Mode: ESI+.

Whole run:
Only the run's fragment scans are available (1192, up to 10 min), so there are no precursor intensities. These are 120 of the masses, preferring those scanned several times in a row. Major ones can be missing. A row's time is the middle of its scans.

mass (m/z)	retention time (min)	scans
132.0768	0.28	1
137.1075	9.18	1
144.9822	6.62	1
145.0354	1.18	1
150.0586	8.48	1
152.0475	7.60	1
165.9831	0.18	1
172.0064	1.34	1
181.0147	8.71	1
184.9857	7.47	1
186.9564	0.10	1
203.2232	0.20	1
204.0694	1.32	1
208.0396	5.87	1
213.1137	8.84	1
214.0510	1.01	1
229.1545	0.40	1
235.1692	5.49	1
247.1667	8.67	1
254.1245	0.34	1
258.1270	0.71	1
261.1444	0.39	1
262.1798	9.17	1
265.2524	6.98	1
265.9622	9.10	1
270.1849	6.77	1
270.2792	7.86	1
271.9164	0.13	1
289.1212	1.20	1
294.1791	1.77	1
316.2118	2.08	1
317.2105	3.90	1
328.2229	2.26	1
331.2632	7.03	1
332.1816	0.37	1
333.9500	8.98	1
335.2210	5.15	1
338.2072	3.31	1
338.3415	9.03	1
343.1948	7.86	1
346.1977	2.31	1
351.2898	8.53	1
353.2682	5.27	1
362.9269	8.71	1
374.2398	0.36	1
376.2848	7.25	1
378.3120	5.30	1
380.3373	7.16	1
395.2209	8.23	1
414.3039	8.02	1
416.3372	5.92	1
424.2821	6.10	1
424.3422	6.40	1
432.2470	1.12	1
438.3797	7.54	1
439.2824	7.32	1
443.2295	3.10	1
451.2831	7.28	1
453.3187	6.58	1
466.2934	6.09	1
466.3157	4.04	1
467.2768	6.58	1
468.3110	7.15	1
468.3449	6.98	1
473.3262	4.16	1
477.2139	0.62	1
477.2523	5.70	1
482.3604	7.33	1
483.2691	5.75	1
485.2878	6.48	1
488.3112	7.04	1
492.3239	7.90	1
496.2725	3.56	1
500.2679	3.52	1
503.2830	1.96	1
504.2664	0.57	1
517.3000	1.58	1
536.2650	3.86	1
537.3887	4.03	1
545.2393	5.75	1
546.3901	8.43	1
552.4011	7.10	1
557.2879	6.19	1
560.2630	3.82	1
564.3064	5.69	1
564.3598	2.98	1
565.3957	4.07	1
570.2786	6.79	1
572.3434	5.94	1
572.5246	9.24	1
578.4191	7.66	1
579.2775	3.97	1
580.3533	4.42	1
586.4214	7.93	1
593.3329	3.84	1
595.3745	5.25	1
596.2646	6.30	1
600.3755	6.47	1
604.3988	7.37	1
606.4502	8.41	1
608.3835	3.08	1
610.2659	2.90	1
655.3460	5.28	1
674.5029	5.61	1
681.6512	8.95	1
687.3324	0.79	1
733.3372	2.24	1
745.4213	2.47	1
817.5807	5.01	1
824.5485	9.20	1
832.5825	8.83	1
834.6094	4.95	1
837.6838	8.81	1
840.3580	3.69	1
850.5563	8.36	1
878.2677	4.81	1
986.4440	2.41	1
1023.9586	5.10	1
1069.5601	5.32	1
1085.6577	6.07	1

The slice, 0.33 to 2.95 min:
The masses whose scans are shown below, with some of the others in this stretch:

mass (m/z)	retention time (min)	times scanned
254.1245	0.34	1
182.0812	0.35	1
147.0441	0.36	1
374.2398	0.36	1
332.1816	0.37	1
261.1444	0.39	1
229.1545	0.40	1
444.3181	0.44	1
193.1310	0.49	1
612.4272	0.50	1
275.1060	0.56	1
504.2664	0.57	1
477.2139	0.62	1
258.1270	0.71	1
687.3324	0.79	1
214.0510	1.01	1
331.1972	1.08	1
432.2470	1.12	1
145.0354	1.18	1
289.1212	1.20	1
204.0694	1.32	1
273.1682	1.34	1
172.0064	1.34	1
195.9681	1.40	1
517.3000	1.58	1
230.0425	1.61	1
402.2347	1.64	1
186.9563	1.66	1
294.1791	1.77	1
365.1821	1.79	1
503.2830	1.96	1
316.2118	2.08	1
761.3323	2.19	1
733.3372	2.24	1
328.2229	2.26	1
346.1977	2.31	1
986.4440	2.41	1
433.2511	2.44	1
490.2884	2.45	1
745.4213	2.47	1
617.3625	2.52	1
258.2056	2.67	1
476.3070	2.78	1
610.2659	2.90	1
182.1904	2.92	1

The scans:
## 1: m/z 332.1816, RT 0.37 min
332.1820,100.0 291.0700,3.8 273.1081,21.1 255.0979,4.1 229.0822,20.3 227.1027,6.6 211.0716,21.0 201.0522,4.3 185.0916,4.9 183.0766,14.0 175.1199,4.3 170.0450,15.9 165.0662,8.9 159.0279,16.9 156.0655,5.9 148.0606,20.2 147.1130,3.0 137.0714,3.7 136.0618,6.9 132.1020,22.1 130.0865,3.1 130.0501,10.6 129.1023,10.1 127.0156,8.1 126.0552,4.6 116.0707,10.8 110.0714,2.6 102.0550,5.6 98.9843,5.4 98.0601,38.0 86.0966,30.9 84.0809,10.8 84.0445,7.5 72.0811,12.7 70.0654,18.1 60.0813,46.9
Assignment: Ion formula probably C14H26N3O6+. (p = 0.54).
Assigned peaks:
- 332.1820 C14H26N3O6+ precursor
- 273.1081 C11H17N2O6+ loss of C3H9N
- 255.0979 C11H15N2O5+
- 229.0822 C9H13N2O5+
- 227.1027 C10H15N2O4+
- 185.0916 C8H13N2O3+
- 183.0766 C8H11N2O3+
- 170.0450 C7H8NO4+
- 165.0662 C8H9N2O2+
- 159.0279 C4H5N3O4+•
- 156.0655 C7H10NO3+
- 148.0606 C5H10NO4+
- 147.1130 C6H15N2O2+
- 137.0714 C7H9N2O+
- 132.1020 C6H14NO2+
- 130.0865 C6H12NO2+
- 130.0501 C5H8NO3+
- 129.1023 C6H13N2O+
- 126.0552 C6H8NO2+
- 116.0707 C5H10NO2+
- 110.0714 C5H8N3+
- 102.0550 C4H8NO2+
- 98.0601 C5H8NO+
- 86.0966 C5H12N+
- 84.0809 C5H10N+
- 84.0445 C4H6NO+
- 72.0811 C4H10N+
- 70.0654 C4H8N+
- 60.0813 C3H10N+

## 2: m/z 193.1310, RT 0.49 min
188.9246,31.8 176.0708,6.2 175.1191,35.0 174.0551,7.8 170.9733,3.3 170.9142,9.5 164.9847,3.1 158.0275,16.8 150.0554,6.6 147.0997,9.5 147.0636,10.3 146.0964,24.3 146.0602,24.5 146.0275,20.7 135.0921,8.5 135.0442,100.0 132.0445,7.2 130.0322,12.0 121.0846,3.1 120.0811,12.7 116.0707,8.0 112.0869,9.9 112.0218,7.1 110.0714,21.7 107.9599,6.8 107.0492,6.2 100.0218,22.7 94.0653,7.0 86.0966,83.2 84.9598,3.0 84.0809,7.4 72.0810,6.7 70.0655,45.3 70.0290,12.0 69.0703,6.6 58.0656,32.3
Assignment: Ion formula probably C9H18N2NaO+. This ion alone may not settle the call. Some main peaks are unassigned, so the spectrum may be mixed.

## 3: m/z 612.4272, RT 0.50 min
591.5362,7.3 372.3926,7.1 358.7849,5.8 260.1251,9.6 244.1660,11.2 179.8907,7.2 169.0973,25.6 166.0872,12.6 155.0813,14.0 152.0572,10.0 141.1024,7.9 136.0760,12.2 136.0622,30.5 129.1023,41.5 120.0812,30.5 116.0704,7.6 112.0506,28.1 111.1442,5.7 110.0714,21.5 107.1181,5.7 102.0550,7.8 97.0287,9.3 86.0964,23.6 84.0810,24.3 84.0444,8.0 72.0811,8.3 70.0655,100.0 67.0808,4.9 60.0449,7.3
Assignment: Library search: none. No formula scored well. By mass alone: 169.0973 C8H13N2O2+, 141.1024 C7H13N2O+, 136.0760 C8H10NO+, 129.1023 C6H13N2O+, 120.0812 C8H10N+, 116.0704 C5H10NO2+, 112.0506 C4H6N3O+, 110.0714 C5H8N3+, 102.0550 C4H8NO2+, 97.0287 C5H5O2+, 86.0964 C5H12N+, 84.0810 C5H10N+, 84.0444 C4H6NO+, 72.0811 C4H10N+, 70.0655 C4H8N+, 60.0449 C2H6NO+.

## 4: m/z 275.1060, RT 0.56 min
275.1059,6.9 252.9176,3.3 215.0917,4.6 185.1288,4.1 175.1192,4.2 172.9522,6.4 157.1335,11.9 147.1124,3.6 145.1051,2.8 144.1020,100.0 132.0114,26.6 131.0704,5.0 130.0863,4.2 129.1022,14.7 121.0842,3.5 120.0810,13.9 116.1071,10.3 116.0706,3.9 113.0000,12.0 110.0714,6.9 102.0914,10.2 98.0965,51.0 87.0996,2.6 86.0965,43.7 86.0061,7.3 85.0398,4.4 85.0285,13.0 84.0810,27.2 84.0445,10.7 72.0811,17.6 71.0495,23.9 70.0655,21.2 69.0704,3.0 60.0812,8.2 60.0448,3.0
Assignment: Ion formula probably C11H19N2O4S+. This ion alone may not settle the call. (p = 0.52).
Assigned peaks:
- 275.1059 C11H19N2O4S+ precursor
- 185.1288 C9H17N2O2+ loss of C2H2O2S
- 157.1335 C8H17N2O+
- 144.1020 C7H14NO2+
- 132.0114 C4H6NO2S+
- 131.0704 C6H11O3+
- 130.0863 C6H12NO2+
- 129.1022 C6H13N2O+
- 120.0810 C8H10N+
- 116.1071 C6H14NO+
- 102.0914 C5H12NO+
- 98.0965 C6H12N+
- 86.0965 C5H12N+
- 86.0061 C3H4NS+
- 85.0398 C3H5N2O+
- 85.0285 C4H5O2+
- 84.0810 C5H10N+
- 84.0445 C4H6NO+
- 72.0811 C4H10N+
- 71.0495 C4H7O+
- 70.0655 C4H8N+
- 60.0812 C3H10N+

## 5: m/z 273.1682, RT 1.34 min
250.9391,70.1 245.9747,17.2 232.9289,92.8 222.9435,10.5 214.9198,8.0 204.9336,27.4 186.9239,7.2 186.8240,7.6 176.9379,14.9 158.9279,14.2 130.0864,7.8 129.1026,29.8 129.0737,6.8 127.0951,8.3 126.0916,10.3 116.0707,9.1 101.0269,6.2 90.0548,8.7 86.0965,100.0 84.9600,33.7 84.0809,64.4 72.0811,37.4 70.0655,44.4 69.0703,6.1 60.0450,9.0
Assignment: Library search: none. No formula scored well. By mass alone: 129.1026 C6H13N2O+, 126.0916 C7H12NO+, 86.0965 C5H12N+, 84.0809 C5H10N+, 72.0811 C4H10N+, 70.0655 C4H8N+, 69.0703 C5H9+, 60.0450 C2H6NO+.

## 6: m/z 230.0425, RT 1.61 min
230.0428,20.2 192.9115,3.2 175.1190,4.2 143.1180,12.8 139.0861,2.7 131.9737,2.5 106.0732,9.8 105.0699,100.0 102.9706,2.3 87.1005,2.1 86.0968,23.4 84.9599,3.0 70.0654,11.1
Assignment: Ion formula probably C10H9NNaO4+. This ion alone may not settle the call. (p = 0.79).
Assigned peaks:
- 230.0428 C10H9NNaO4+ precursor
- 105.0699 C8H9+

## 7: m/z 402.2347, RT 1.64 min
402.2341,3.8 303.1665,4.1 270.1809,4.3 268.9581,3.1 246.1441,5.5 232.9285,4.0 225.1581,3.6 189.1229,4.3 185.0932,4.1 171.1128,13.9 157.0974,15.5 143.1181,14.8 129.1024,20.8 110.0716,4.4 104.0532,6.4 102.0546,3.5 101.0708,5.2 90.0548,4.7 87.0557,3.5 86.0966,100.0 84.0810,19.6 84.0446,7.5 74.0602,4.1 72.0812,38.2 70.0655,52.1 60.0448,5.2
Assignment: Ion formula probably C17H32N5O6+. This ion alone may not settle the call. (p = 0.65).
Assigned peaks:
- 402.2341 C17H32N5O6+ precursor
- 303.1665 C12H23N4O5+ loss of C5H9NO
- 270.1809 C13H24N3O3+
- 246.1441 C10H20N3O4+
- 189.1229 C8H17N2O3+
- 185.0932 C8H13N2O3+
- 171.1128 C8H15N2O2+
- 157.0974 C7H13N2O2+
- 143.1181 C7H15N2O+
- 129.1024 C6H13N2O+
- 110.0716 C5H8N3+
- 101.0708 C4H9N2O+
- 90.0548 C3H8NO2+
- 86.0966 C5H12N+
- 84.0810 C5H10N+
- 84.0446 C4H6NO+
- 74.0602 C3H8NO+
- 72.0812 C4H10N+
- 70.0655 C4H8N+
- 60.0448 C2H6NO+

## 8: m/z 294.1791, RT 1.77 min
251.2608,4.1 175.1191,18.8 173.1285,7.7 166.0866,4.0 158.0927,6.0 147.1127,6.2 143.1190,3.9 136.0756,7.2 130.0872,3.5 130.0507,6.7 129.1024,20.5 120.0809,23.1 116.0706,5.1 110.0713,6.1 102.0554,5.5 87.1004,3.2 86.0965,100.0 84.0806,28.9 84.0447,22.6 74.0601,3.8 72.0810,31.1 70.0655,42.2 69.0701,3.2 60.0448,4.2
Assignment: C15H24N3O3+; most likely C15H23N3O3 as [M+H]+. No structure assigned. (p = 0.75).
Assigned peaks:
- 173.1285 C8H17N2O2+
- 158.0927 C6H12N3O2+
- 147.1127 C6H15N2O2+
- 136.0756 C8H10NO+
- 130.0507 C5H8NO3+
- 129.1024 C6H13N2O+
- 120.0809 C8H10N+
- 116.0706 C5H10NO2+
- 110.0713 C5H8N3+
- 102.0554 C4H8NO2+
- 86.0965 C5H12N+
- 84.0806 C5H10N+
- 84.0447 C4H6NO+
- 72.0810 C4H10N+
- 70.0655 C4H8N+
- 60.0448 C2H6NO+

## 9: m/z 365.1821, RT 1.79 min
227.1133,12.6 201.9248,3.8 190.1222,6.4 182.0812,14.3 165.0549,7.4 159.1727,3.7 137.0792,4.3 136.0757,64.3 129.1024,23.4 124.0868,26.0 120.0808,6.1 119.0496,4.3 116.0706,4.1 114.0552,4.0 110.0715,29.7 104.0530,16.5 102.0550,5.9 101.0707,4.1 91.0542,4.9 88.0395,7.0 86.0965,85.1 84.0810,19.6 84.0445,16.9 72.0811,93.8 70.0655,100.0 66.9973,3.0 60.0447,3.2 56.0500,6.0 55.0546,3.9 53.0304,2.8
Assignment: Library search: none. Ranked ion formulas (unconfirmed): C17H25N4O5+ 0.21. By mass alone: 136.0757 C8H10NO+, 129.1024 C6H13N2O+, 124.0868 C6H10N3+, 120.0808 C8H10N+, 110.0715 C5H8N3+, 102.0550 C4H8NO2+, 88.0395 C3H6NO2+, 86.0965 C5H12N+, 84.0810 C5H10N+, 84.0445 C4H6NO+, 72.0811 C4H10N+, 70.0655 C4H8N+, 56.0500 C3H6N+.

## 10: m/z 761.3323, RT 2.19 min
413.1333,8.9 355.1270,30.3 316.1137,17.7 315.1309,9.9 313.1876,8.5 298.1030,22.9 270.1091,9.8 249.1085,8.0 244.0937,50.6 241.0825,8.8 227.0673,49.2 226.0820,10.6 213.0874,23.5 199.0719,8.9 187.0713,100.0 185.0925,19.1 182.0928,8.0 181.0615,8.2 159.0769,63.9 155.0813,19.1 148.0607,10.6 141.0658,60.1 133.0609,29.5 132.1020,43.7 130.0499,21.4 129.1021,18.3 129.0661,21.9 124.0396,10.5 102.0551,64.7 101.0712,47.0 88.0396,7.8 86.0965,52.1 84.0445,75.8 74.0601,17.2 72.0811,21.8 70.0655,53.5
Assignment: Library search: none. No formula scored well. By mass alone: 159.0769 C6H11N2O3+, 148.0607 C5H10NO4+, 141.0658 C6H9N2O2+, 132.1020 C6H14NO2+, 130.0499 C5H8NO3+, 129.0661 C5H9N2O2+, 124.0396 C6H6NO2+, 102.0551 C4H8NO2+, 101.0712 C4H9N2O+, 88.0396 C3H6NO2+, 86.0965 C5H12N+, 84.0445 C4H6NO+, 74.0601 C3H8NO+, 72.0811 C4H10N+, 70.0655 C4H8N+.

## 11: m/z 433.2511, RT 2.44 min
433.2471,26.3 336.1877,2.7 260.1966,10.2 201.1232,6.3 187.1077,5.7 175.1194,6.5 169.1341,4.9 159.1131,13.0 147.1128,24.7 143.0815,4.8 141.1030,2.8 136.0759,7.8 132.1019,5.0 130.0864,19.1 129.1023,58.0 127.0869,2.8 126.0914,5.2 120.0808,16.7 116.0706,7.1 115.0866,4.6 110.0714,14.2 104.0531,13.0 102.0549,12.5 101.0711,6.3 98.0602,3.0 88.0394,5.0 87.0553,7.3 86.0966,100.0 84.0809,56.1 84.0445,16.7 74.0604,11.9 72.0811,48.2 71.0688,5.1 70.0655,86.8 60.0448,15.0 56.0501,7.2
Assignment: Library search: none. Ranked ion formulas (unconfirmed): C24H37N2O3S+ 0.13. By mass alone: 159.1131 C7H15N2O2+, 147.1128 C6H15N2O2+, 136.0759 C8H10NO+, 132.1019 C6H14NO2+, 130.0864 C6H12NO2+, 129.1023 C6H13N2O+, 126.0914 C7H12NO+, 120.0808 C8H10N+, 116.0706 C5H10NO2+, 110.0714 C5H8N3+, 102.0549 C4H8NO2+, 101.0711 C4H9N2O+, 88.0394 C3H6NO2+, 87.0553 C3H7N2O+, 86.0966 C5H12N+, 84.0809 C5H10N+, 84.0445 C4H6NO+, 74.0604 C3H8NO+, 72.0811 C4H10N+, 70.0655 C4H8N+, 60.0448 C2H6NO+, 56.0501 C3H6N+.

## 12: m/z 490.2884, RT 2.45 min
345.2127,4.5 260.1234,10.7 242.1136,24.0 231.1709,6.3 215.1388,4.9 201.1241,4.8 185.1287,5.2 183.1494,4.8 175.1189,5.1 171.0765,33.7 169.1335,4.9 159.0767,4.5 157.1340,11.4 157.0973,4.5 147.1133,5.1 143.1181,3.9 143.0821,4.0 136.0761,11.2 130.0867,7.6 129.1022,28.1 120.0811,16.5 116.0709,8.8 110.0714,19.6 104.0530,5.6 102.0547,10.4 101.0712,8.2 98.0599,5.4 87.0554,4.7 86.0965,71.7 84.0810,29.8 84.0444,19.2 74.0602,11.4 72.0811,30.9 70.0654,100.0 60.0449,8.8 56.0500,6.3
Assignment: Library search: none. No formula scored well. By mass alone: 171.0765 C7H11N2O3+, 157.1340 C8H17N2O+, 147.1133 C6H15N2O2+, 136.0761 C8H10NO+, 130.0867 C6H12NO2+, 129.1022 C6H13N2O+, 120.0811 C8H10N+, 116.0709 C5H10NO2+, 110.0714 C5H8N3+, 102.0547 C4H8NO2+, 101.0712 C4H9N2O+, 86.0965 C5H12N+, 84.0810 C5H10N+, 84.0444 C4H6NO+, 74.0602 C3H8NO+, 72.0811 C4H10N+, 70.0654 C4H8N+, 60.0449 C2H6NO+, 56.0500 C3H6N+.

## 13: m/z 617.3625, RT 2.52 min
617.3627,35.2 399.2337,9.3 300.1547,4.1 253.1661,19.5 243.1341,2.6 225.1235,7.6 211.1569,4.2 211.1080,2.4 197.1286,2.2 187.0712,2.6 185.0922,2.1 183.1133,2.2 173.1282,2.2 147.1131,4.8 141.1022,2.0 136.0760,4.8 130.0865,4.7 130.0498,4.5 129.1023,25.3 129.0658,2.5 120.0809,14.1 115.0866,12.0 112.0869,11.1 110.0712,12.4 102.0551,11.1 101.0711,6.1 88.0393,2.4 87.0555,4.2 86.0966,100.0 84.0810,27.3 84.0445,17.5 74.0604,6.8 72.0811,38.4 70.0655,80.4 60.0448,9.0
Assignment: C26H49N8O9+; most likely C26H48N8O9 as [M+H]+. No structure assigned. (p = 0.74).
Assigned peaks:
- 617.3627 C26H49N8O9+ precursor
- 300.1547 C13H22N3O5+
- 253.1661 C12H21N4O2+
- 225.1235 C11H17N2O3+
- 147.1131 C6H15N2O2+
- 136.0760 C8H10NO+
- 130.0865 C6H12NO2+
- 130.0498 C5H8NO3+
- 129.1023 C6H13N2O+
- 120.0809 C8H10N+
- 115.0866 C5H11N2O+
- 112.0869 C5H10N3+
- 110.0712 C5H8N3+
- 102.0551 C4H8NO2+
- 101.0711 C4H9N2O+
- 87.0555 C3H7N2O+
- 86.0966 C5H12N+
- 84.0810 C5H10N+
- 84.0445 C4H6NO+
- 74.0604 C3H8NO+
- 72.0811 C4H10N+
- 70.0655 C4H8N+
- 60.0448 C2H6NO+

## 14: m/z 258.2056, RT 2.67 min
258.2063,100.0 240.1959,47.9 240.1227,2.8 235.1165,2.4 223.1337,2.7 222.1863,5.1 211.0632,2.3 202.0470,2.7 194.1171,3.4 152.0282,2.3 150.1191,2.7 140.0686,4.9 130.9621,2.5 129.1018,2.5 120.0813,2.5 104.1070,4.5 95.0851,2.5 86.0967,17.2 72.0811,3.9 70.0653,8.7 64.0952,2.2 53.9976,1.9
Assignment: C14H28NO3+; most likely C14H27NO3 as [M+H]+. No structure assigned. (p = 0.81).
Chance of each structure for C14H27NO3 [M+H]+:
- CC1NC(CCCCCCCC(=O)O)CCC1O 14%
- not listed 86%
Assigned peaks:
- 258.2063 C14H28NO3+ precursor
- 240.1959 C14H26NO2+ loss of H2O
- 222.1863 C14H24NO+ loss of 2 H2O
- 120.0813 C8H10N+
- 104.1070 C5H14NO+
- 95.0851 C7H11+
- 86.0967 C5H12N+
- 72.0811 C4H10N+
- 70.0653 C4H8N+

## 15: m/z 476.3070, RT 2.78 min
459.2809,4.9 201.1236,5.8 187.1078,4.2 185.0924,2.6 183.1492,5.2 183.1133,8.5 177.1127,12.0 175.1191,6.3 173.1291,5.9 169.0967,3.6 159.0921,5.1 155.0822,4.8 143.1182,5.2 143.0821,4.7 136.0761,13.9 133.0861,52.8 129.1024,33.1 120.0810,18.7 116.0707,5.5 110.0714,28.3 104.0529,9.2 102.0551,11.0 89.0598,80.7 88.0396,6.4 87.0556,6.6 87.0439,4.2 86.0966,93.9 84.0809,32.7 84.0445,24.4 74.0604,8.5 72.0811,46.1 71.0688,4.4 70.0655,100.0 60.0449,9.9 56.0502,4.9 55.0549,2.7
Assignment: Ion formula probably C21H42N5O7+. This ion alone may not settle the call. (p = 0.79).
Assigned peaks:
- 459.2809 C21H39N4O7+ loss of NH3
- 201.1236 C9H17N2O3+
- 187.1078 C8H15N2O3+
- 183.1492 C10H19N2O+
- 183.1133 C9H15N2O2+
- 175.1191 C6H15N4O2+
- 173.1291 C8H17N2O2+
- 159.0921 C10H11N2+
- 155.0822 C7H11N2O2+
- 143.1182 C7H15N2O+
- 143.0821 C6H11N2O2+
- 136.0761 C8H10NO+
- 133.0861 C6H13O3+
- 129.1024 C6H13N2O+
- 120.0810 C8H10N+
- 116.0707 C5H10NO2+
- 110.0714 C5H8N3+
- 102.0551 C4H8NO2+
- 89.0598 C4H9O2+
- 88.0396 C3H6NO2+
- 87.0556 C3H7N2O+
- 87.0439 C4H7O2+
- 86.0966 C5H12N+
- 84.0809 C5H10N+
- 84.0445 C4H6NO+
- 74.0604 C3H8NO+
- 72.0811 C4H10N+
- 70.0655 C4H8N+
- 60.0449 C2H6NO+
- 56.0502 C3H6N+

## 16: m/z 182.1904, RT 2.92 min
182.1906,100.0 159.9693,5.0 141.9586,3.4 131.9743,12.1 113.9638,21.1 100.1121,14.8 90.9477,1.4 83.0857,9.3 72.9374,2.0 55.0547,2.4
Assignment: Composition C12H24N+; not identified further.

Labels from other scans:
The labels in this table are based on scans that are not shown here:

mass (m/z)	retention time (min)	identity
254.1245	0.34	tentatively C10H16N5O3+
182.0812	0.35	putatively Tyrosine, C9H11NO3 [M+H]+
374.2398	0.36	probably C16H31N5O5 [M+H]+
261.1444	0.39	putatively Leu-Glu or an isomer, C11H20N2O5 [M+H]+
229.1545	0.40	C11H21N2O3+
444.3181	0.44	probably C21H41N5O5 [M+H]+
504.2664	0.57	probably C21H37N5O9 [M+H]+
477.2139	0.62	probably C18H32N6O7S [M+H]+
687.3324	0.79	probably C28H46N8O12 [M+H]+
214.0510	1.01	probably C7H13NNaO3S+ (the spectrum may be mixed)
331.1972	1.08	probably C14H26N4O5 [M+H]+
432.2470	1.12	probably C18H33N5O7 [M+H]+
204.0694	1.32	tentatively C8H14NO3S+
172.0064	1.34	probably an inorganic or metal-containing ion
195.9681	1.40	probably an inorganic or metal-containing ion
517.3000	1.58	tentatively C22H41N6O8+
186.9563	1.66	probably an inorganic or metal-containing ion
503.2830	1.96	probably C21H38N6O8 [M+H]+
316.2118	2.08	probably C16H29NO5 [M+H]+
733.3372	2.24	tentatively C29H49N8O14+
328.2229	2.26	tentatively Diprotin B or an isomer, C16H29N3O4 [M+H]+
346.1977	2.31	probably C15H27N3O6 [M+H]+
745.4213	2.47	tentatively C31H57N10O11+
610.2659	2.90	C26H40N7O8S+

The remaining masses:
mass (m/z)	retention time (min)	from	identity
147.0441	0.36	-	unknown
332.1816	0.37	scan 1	tentatively C14H26N3O6+
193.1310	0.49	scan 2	tentatively C9H18N2NaO+ (the spectrum may be mixed)
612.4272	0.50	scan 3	unknown
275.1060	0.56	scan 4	tentatively C11H19N2O4S+
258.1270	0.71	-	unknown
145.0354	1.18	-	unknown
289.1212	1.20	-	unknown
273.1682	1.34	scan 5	unknown
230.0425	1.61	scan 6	tentatively C10H9NNaO4+
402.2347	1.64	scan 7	tentatively C17H32N5O6+
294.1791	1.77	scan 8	probably C15H23N3O3 [M+H]+
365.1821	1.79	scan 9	unknown
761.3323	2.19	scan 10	unknown
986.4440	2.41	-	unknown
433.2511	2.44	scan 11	unknown
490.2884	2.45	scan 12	unknown
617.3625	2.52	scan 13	probably C26H48N8O9 [M+H]+
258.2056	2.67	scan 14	probably C14H27NO3 [M+H]+
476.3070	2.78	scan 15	tentatively C21H42N5O7+
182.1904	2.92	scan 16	probably C12H24N+